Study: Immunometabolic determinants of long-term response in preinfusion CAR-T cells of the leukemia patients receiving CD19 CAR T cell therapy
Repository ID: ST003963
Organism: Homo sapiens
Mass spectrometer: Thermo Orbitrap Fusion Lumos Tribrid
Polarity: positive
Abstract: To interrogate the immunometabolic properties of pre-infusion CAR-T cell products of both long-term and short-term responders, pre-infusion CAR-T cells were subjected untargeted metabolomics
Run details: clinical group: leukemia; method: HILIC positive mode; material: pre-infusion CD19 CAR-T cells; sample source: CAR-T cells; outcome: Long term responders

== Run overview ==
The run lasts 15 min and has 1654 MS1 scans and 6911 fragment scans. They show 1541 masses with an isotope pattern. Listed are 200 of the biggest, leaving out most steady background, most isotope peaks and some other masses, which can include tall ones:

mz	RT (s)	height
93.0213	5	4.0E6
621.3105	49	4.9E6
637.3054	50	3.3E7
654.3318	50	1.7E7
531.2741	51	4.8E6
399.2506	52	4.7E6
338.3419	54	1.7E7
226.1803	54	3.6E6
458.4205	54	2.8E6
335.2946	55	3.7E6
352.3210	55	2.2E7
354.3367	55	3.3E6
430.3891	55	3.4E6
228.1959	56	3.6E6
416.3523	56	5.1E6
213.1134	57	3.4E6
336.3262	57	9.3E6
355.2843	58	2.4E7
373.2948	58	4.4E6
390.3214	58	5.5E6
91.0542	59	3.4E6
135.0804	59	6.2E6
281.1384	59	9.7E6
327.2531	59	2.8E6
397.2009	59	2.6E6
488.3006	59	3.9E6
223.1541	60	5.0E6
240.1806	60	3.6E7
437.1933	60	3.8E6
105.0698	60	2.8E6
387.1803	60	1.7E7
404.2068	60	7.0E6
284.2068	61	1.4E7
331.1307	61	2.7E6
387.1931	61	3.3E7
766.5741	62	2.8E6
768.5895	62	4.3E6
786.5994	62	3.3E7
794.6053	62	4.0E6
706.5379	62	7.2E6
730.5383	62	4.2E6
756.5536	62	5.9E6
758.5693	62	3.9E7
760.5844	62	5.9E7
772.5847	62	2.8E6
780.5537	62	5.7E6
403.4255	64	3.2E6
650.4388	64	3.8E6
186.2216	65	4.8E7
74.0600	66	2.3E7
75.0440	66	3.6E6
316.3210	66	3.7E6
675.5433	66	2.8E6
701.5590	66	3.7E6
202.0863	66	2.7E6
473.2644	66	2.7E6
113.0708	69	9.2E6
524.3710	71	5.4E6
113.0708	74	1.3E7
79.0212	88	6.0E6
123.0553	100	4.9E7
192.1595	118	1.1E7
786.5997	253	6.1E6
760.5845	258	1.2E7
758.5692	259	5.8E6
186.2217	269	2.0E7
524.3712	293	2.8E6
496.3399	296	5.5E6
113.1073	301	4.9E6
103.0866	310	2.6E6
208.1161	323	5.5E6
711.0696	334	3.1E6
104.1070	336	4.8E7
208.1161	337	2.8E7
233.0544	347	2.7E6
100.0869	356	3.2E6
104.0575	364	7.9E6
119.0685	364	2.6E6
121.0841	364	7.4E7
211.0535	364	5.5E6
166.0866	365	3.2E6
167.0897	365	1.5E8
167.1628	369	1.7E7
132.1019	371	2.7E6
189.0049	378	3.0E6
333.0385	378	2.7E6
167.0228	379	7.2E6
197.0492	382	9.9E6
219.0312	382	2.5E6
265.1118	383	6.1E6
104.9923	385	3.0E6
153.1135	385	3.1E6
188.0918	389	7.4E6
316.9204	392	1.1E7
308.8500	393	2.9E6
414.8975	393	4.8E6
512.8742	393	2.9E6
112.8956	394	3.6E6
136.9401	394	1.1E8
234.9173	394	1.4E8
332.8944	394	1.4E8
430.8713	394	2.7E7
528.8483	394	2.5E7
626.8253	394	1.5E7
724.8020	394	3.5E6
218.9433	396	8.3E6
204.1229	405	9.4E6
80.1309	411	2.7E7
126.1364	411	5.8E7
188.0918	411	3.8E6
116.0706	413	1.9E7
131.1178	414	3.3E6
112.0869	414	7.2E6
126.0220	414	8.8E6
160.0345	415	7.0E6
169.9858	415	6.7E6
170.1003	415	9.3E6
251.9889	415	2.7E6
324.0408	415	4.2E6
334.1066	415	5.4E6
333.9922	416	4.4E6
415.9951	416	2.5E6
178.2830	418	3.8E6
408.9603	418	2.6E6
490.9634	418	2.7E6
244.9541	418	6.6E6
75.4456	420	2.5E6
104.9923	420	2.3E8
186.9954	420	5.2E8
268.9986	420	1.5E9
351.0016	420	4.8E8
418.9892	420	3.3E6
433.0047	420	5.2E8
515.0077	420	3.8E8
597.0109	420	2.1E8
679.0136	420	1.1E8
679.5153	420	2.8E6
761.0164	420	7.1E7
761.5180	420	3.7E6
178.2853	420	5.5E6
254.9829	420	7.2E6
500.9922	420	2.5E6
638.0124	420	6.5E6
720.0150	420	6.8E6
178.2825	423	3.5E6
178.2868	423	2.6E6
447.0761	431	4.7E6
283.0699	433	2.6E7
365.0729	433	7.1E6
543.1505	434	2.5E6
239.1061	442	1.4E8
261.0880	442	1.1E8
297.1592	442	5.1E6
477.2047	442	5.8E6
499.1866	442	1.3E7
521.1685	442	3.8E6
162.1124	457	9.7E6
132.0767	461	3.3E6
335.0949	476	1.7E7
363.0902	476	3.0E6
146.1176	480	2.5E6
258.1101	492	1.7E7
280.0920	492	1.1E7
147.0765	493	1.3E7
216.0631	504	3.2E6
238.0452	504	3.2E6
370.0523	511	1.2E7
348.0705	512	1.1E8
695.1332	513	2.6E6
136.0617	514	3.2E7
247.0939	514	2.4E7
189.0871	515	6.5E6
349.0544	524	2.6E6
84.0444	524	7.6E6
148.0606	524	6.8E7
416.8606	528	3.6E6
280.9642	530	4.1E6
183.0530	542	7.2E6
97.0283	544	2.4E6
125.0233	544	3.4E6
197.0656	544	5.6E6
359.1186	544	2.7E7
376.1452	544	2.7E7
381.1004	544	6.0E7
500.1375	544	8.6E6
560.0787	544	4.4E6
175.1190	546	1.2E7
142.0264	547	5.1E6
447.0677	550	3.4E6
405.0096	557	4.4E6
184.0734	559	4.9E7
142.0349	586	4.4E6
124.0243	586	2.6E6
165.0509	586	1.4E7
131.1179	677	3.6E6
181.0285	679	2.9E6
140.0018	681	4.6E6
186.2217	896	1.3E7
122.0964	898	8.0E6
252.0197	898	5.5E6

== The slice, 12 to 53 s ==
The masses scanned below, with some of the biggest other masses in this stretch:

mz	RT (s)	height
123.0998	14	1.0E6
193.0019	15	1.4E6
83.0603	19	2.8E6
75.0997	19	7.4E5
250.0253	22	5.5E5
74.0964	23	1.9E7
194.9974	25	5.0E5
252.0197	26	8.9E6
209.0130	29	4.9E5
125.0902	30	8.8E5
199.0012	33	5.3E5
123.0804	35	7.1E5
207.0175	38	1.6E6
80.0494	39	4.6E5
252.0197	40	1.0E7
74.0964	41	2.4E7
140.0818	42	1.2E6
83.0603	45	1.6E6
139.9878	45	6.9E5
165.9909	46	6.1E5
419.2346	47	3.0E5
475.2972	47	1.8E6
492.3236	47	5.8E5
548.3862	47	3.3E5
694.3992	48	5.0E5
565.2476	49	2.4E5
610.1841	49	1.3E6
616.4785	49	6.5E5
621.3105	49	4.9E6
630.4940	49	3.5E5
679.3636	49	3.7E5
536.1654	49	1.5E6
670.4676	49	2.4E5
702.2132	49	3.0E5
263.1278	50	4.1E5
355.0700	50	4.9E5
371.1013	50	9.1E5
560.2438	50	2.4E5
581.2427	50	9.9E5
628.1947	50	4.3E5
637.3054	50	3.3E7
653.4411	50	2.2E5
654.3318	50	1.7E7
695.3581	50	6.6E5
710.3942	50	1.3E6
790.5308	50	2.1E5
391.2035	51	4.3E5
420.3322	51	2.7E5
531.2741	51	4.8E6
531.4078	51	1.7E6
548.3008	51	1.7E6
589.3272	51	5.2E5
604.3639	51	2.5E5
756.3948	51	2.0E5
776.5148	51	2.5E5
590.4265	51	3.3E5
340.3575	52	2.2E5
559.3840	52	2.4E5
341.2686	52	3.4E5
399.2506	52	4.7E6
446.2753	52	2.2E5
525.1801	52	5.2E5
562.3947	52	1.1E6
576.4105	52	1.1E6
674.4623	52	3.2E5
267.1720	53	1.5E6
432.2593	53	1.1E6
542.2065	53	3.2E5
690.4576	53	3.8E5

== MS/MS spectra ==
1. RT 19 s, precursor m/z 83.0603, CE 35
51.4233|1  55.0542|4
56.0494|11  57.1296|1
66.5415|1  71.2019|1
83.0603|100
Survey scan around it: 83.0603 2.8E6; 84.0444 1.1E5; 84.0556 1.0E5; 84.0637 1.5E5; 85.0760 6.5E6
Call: Likely formula C4H6N2 ([M+H]+, ion C4H7N2+).
Annotated peaks:
- 56.0494 C3H6N+ (HCN lost)
- 83.0603 C4H7N2+ (precursor)
Candidates for C4H6N2 [M+H]+, with the chance of each:
- 0.09 Fomepizole, Cc1cn[nH]c1
- 0.05 4-methylimidazole, Cc1cnc[nH]1
- 0.04 N-methylpyrazole, Cn1cccn1
- 0.03 5-methyl-1H-pyrazole, Cc1ccn[nH]1
- 0.03 1-Methylimidazole, Cn1ccnc1
- 0.76 other

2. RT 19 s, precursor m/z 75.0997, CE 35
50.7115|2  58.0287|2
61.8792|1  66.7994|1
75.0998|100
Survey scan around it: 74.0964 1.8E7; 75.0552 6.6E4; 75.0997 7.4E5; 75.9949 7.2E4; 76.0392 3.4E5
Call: Ion formula C4H12N+; adduct and structure open. What was isolated is the M+1 isotope of that ion.

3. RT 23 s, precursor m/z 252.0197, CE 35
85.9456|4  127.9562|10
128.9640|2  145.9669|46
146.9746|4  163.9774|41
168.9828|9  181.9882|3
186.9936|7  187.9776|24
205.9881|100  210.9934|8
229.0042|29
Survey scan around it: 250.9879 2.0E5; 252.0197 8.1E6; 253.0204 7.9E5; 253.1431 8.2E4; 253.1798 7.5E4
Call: Reads as inorganic or metal-containing ion.

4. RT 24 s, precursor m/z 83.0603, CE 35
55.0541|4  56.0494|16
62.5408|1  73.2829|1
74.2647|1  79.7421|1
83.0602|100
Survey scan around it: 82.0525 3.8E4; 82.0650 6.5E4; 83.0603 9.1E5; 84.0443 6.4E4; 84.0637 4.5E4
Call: Likely formula C4H6N2 ([M+H]+, ion C4H7N2+). This scan alone may not settle the call.
Annotated peaks:
- 56.0494 C3H6N+ (HCN lost)
- 83.0602 C4H7N2+ (precursor)
Candidates for C4H6N2 [M+H]+, with the chance of each:
- 0.28 Fomepizole, Cc1cn[nH]c1
- 0.04 1-Methylimidazole, Cn1ccnc1
- 0.03 4-methylimidazole, Cc1cnc[nH]1
- 0.65 other

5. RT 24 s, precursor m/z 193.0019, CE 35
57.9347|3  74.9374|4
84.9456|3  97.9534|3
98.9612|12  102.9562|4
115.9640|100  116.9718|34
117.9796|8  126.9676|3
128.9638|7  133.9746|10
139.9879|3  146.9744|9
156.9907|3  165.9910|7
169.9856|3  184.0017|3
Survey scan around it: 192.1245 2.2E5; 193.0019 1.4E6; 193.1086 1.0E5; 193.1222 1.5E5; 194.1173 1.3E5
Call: Reads as inorganic or metal-containing ion.

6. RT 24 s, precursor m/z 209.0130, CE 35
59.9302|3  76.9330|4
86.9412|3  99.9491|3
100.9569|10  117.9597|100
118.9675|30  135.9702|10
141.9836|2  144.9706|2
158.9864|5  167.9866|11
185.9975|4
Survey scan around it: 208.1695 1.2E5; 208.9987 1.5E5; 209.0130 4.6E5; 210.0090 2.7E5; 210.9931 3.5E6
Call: Reads as inorganic or metal-containing ion.

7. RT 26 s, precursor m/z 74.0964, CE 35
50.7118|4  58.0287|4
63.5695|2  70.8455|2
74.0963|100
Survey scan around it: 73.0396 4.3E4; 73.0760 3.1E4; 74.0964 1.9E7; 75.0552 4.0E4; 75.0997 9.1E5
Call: Tentative composition C4H12N+. This scan alone may not settle the call.

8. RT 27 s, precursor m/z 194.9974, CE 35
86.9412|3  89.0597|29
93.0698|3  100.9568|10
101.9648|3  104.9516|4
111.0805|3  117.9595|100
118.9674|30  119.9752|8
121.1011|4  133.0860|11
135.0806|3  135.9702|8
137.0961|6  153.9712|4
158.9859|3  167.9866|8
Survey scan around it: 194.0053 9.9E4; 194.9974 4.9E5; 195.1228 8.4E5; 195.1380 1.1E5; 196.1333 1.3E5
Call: Reads as inorganic or metal-containing ion. The spectrum may be mixed.

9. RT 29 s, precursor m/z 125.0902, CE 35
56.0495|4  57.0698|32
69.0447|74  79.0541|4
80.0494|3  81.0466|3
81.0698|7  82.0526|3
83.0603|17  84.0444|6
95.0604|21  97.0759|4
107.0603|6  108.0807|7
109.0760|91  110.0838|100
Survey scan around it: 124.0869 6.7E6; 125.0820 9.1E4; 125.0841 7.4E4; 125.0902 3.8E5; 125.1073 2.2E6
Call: Ion formula C6H10N3+; adduct and structure open. What was isolated is the M+1 isotope of that ion. The spectrum may be mixed.

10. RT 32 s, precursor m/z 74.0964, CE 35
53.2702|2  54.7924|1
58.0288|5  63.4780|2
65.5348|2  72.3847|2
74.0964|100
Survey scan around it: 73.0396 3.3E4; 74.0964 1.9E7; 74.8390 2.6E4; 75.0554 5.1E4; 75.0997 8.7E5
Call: Tentative composition C4H12N+. This scan alone may not settle the call.

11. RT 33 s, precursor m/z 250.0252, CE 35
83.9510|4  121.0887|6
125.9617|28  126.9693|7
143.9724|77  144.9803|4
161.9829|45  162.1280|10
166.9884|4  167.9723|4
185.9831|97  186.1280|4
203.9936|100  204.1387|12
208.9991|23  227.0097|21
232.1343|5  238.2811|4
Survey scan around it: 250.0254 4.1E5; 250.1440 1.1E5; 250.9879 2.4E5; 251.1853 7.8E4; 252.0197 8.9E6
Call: Reads as inorganic or metal-containing ion.

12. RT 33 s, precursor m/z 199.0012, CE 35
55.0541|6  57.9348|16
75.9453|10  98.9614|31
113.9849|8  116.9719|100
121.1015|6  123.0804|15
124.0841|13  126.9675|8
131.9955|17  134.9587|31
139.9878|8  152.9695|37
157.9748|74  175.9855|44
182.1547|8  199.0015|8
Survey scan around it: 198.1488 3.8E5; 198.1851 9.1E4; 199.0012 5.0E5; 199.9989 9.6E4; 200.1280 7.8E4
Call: Reads as inorganic or metal-containing ion.

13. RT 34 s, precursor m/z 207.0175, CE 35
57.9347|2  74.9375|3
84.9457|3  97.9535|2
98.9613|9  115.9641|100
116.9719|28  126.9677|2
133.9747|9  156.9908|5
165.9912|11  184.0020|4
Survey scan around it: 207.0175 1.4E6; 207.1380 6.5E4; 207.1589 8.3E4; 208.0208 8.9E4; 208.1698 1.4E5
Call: Reads as inorganic or metal-containing ion.

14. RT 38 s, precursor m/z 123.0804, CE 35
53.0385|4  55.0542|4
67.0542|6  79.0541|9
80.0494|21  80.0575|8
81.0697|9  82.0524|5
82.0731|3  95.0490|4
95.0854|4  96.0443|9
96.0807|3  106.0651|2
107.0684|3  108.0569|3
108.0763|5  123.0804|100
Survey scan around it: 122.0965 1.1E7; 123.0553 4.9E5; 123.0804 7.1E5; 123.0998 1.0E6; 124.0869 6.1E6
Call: Likely formula C8H10O ([M+H]+, ion C8H11O+). The spectrum may be mixed.

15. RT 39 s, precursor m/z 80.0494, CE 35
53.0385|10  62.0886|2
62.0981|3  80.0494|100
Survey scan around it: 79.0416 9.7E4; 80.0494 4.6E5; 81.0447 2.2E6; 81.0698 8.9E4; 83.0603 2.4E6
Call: Ion formula C5H6N+; adduct and structure open.
Annotated peaks:
- 53.0385 C4H5+ (HCN lost)
- 80.0494 C5H6N+ (precursor)

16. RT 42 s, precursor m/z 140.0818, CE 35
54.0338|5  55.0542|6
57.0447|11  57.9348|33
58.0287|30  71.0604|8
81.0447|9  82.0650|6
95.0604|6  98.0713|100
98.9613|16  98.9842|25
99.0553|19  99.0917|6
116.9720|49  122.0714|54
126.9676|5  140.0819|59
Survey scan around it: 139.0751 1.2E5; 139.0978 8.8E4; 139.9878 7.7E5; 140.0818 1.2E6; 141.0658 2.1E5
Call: Likely formula C6H9N3O ([M+H]+, ion C6H10N3O+).
Annotated peaks:
- 54.0338 C3H4N+ (C3H6N2O lost)
- 55.0542 C4H7+ (C2H3N3O lost)
- 57.0447 C2H5N2+ (C4H5NO lost)
- 58.0287 C2H4NO+ (C4H6N2 lost)
- 71.0604 C3H7N2+ (C3H3NO lost)
- 81.0447 C4H5N2+ (C2H5NO lost)
- 82.0650 C5H8N+ (CH2N2O lost)
- 95.0604 C5H7N2+ (CH3NO lost)
- 98.0713 C4H8N3+ (C2H2O lost)
- 99.0553 C4H7N2O+ (C2H3N lost)
- 122.0714 C6H8N3+ (H2O lost)
- 140.0819 C6H10N3O+ (precursor)
Candidates for C6H9N3O [M+H]+, with the chance of each:
- 0.04 4-Amino-5-hydroxymethyl-2-methylpyrimidine, Cc1ncc(CO)c(=N)[nH]1
- 0.04 N-(1-methylpyrazol-4-yl)acetamide, CC(=O)Nc1cnn(C)c1
- 0.03 N-(5-methyl-1H-pyrazol-4-yl)acetamide, CC(=O)Nc1cn[nH]c1C
- 0.89 other

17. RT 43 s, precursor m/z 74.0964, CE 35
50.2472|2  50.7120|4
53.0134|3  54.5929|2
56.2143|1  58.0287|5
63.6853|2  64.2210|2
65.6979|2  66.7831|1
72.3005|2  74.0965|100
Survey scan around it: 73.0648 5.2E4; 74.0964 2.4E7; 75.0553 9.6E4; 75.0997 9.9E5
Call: Tentative composition C4H12N+. May be an in-source fragment.

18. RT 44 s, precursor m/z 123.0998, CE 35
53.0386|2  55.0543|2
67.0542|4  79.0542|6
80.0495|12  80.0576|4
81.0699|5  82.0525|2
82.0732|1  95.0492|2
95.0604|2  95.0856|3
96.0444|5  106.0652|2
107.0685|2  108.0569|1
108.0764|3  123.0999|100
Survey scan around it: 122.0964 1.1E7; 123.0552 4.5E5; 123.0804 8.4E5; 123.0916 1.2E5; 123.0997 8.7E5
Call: Ion formula C8H12N+; adduct and structure open. What was isolated is the M+1 isotope of that ion. The spectrum may be mixed.

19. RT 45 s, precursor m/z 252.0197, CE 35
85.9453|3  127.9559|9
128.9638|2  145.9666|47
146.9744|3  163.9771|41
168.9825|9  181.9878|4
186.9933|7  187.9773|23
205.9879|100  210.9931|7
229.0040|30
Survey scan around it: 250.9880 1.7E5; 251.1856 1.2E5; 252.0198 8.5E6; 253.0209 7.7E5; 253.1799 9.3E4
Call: Reads as inorganic or metal-containing ion.

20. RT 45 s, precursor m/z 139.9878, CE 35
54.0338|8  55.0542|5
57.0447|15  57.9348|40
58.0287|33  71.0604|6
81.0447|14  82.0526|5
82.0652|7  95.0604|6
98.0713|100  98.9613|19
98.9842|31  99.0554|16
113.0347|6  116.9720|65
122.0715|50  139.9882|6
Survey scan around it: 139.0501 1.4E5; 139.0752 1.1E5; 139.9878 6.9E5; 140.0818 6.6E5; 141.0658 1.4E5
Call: No confident match or formula. The spectrum may be mixed.

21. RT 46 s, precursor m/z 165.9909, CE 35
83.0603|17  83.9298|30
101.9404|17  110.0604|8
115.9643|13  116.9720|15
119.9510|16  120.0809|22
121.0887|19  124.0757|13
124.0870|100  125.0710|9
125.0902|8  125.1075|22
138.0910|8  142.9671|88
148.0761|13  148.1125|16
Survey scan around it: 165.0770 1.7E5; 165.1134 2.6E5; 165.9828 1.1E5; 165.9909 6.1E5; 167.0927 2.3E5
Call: Unknown.

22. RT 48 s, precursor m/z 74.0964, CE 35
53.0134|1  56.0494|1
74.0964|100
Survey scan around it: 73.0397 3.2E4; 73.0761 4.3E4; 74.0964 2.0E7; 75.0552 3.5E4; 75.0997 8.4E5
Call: Tentative composition C4H12N+. This scan alone may not settle the call.

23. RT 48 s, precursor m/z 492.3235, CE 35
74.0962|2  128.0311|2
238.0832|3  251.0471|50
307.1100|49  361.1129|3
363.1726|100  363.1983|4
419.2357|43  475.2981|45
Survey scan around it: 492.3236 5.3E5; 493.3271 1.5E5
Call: [M+NH4]+ of C28H43O4P; best candidate, uncertain: bis(2,4-ditert-butylphenyl) hydrogen phosphate, CC(C)(C)c1ccc(OP(=O)(O)Oc2ccc(C(C)(C)C)cc2C(C)(C)C)c(C(C)(C)C)c1. Likely class: Organic phosphoric acids and derivatives.
Annotated peaks:
- 251.0471 C12H12O4P+
- 307.1100 C16H20O4P+
- 363.1726 C20H28O4P+
- 419.2357 C24H36O4P+ (C4H11N lost)
- 475.2981 C28H44O4P+ (NH3 lost)
Candidates for C28H43O4P [M+NH4]+, with the chance of each:
- 0.63 bis(2,4-ditert-butylphenyl) hydrogen phosphate, CC(C)(C)c1ccc(OP(=O)(O)Oc2ccc(C(C)(C)C)cc2C(C)(C)C)c(C(C)(C)C)c1
- 0.04 bis(2,6-ditert-butylphenyl) hydrogen phosphate, CC(C)(C)c1cccc(C(C)(C)C)c1OP(=O)(O)Oc1c(C(C)(C)C)cccc1C(C)(C)C
- 0.03 bis(3,5-ditert-butylphenyl) hydrogen phosphate, CC(C)(C)c1cc(OP(=O)(O)Oc2cc(C(C)(C)C)cc(C(C)(C)C)c2)cc(C(C)(C)C)c1
- 0.30 other

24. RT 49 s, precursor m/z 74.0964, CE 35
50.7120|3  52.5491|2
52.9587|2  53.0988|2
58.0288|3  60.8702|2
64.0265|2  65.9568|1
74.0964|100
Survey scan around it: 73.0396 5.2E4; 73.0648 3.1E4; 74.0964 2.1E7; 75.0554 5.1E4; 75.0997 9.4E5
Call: Ion formula C4H12N+; adduct and structure open. May be an in-source fragment.

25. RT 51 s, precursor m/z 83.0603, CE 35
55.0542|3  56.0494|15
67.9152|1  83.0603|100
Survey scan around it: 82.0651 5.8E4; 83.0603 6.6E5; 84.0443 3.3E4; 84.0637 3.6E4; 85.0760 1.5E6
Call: Likely formula C4H6N2 ([M+H]+, ion C4H7N2+).
Annotated peaks:
- 56.0494 C3H6N+ (HCN lost)
- 83.0603 C4H7N2+ (precursor)
Candidates for C4H6N2 [M+H]+, with the chance of each:
- 0.17 Fomepizole, Cc1cn[nH]c1
- 0.07 1-Methylimidazole, Cn1ccnc1
- 0.07 2-Methylimidazole, Cc1ncc[nH]1
- 0.69 other

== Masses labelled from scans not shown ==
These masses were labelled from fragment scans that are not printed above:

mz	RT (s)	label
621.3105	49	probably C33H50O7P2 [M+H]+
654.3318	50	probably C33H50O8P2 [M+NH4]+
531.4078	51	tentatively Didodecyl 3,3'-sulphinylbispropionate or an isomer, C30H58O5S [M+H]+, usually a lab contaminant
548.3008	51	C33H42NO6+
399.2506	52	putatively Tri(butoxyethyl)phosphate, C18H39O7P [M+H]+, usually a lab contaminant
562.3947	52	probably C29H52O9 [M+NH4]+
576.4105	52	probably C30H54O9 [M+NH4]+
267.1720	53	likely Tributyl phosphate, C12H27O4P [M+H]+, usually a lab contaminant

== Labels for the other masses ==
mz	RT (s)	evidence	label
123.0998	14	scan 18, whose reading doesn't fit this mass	unlabelled
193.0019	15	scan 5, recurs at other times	probably an inorganic or metal-containing ion (perhaps background, or a peak's tail)
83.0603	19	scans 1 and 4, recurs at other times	probably C4H6N2 [M+H]+ (perhaps background, or a peak's tail)
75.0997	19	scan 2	perhaps an isotope peak of C4H12N+
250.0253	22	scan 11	probably an inorganic or metal-containing ion
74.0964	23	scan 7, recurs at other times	tentatively C4H12N+ (perhaps background, or a peak's tail)
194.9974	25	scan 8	probably an inorganic or metal-containing ion
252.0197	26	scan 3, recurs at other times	probably an inorganic or metal-containing ion (perhaps background, or a peak's tail)
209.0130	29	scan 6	probably an inorganic or metal-containing ion
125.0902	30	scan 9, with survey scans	probably an isotope peak of 124.0869
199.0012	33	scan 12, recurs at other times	probably an inorganic or metal-containing ion (perhaps background, or a peak's tail)
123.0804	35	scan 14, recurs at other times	probably C8H10O [M+H]+ (the spectrum may be mixed) (perhaps background, or a peak's tail)
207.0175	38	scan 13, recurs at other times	probably an inorganic or metal-containing ion (perhaps background, or a peak's tail)
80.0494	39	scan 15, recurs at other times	C5H6N+ (perhaps background, or a peak's tail)
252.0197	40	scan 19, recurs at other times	probably an inorganic or metal-containing ion (perhaps background, or a peak's tail)
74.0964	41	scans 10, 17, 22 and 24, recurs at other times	tentatively C4H12N+ (perhaps background, or a peak's tail)
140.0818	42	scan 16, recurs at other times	probably C6H9N3O [M+H]+ (perhaps background, or a peak's tail)
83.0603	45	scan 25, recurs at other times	probably C4H6N2 [M+H]+ (perhaps background, or a peak's tail)
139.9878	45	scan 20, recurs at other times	unlabelled (perhaps background, or a peak's tail)
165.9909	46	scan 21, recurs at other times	unlabelled (perhaps background, or a peak's tail)
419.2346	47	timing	probably an in-source fragment of the molecule that gives 492.3236 (C28H43O4P), usually a lab contaminant
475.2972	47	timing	probably [M+H]+ of the molecule that gives 492.3236 (C28H43O4P), usually a lab contaminant
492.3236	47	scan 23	tentatively bis(2,4-ditert-butylphenyl) hydrogen phosphate, C28H43O4P [M+NH4]+, usually a lab contaminant
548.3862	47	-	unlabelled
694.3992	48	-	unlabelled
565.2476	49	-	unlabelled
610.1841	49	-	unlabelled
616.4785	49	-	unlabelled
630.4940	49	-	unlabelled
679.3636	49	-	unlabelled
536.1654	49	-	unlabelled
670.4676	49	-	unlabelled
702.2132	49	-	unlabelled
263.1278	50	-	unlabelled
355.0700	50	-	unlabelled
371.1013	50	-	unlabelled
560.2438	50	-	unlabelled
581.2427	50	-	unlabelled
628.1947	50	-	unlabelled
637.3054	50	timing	probably [M+H]+ of the molecule that gives 654.3318 (C33H50O8P2)
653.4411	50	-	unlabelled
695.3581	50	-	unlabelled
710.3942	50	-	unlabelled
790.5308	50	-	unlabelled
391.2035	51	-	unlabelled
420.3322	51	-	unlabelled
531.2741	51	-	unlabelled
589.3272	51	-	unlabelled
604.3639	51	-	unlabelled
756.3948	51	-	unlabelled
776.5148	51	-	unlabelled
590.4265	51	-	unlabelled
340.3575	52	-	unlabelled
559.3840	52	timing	probably [M+H]+ of the molecule that gives 576.4105 (C30H54O9)
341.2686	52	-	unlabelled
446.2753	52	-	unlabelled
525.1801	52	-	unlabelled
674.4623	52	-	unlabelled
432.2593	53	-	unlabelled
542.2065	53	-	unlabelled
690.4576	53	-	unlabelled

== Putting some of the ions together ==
- At 47 s, 3 masses probably come from one molecule, tentatively bis(2,4-ditert-butylphenyl) hydrogen phosphate (C28H43O4P), usually a lab contaminant: 492.3236 [M+NH4]+, 475.2972 [M+H]+ and 419.2346 fragment.
- At 50 s, 2 masses probably come from one molecule, C33H50O8P2: 654.3318 [M+NH4]+ and 637.3054 [M+H]+.
- At 52 s, 2 masses probably come from one molecule, C30H54O9: 576.4105 [M+NH4]+ and 559.3840 [M+H]+.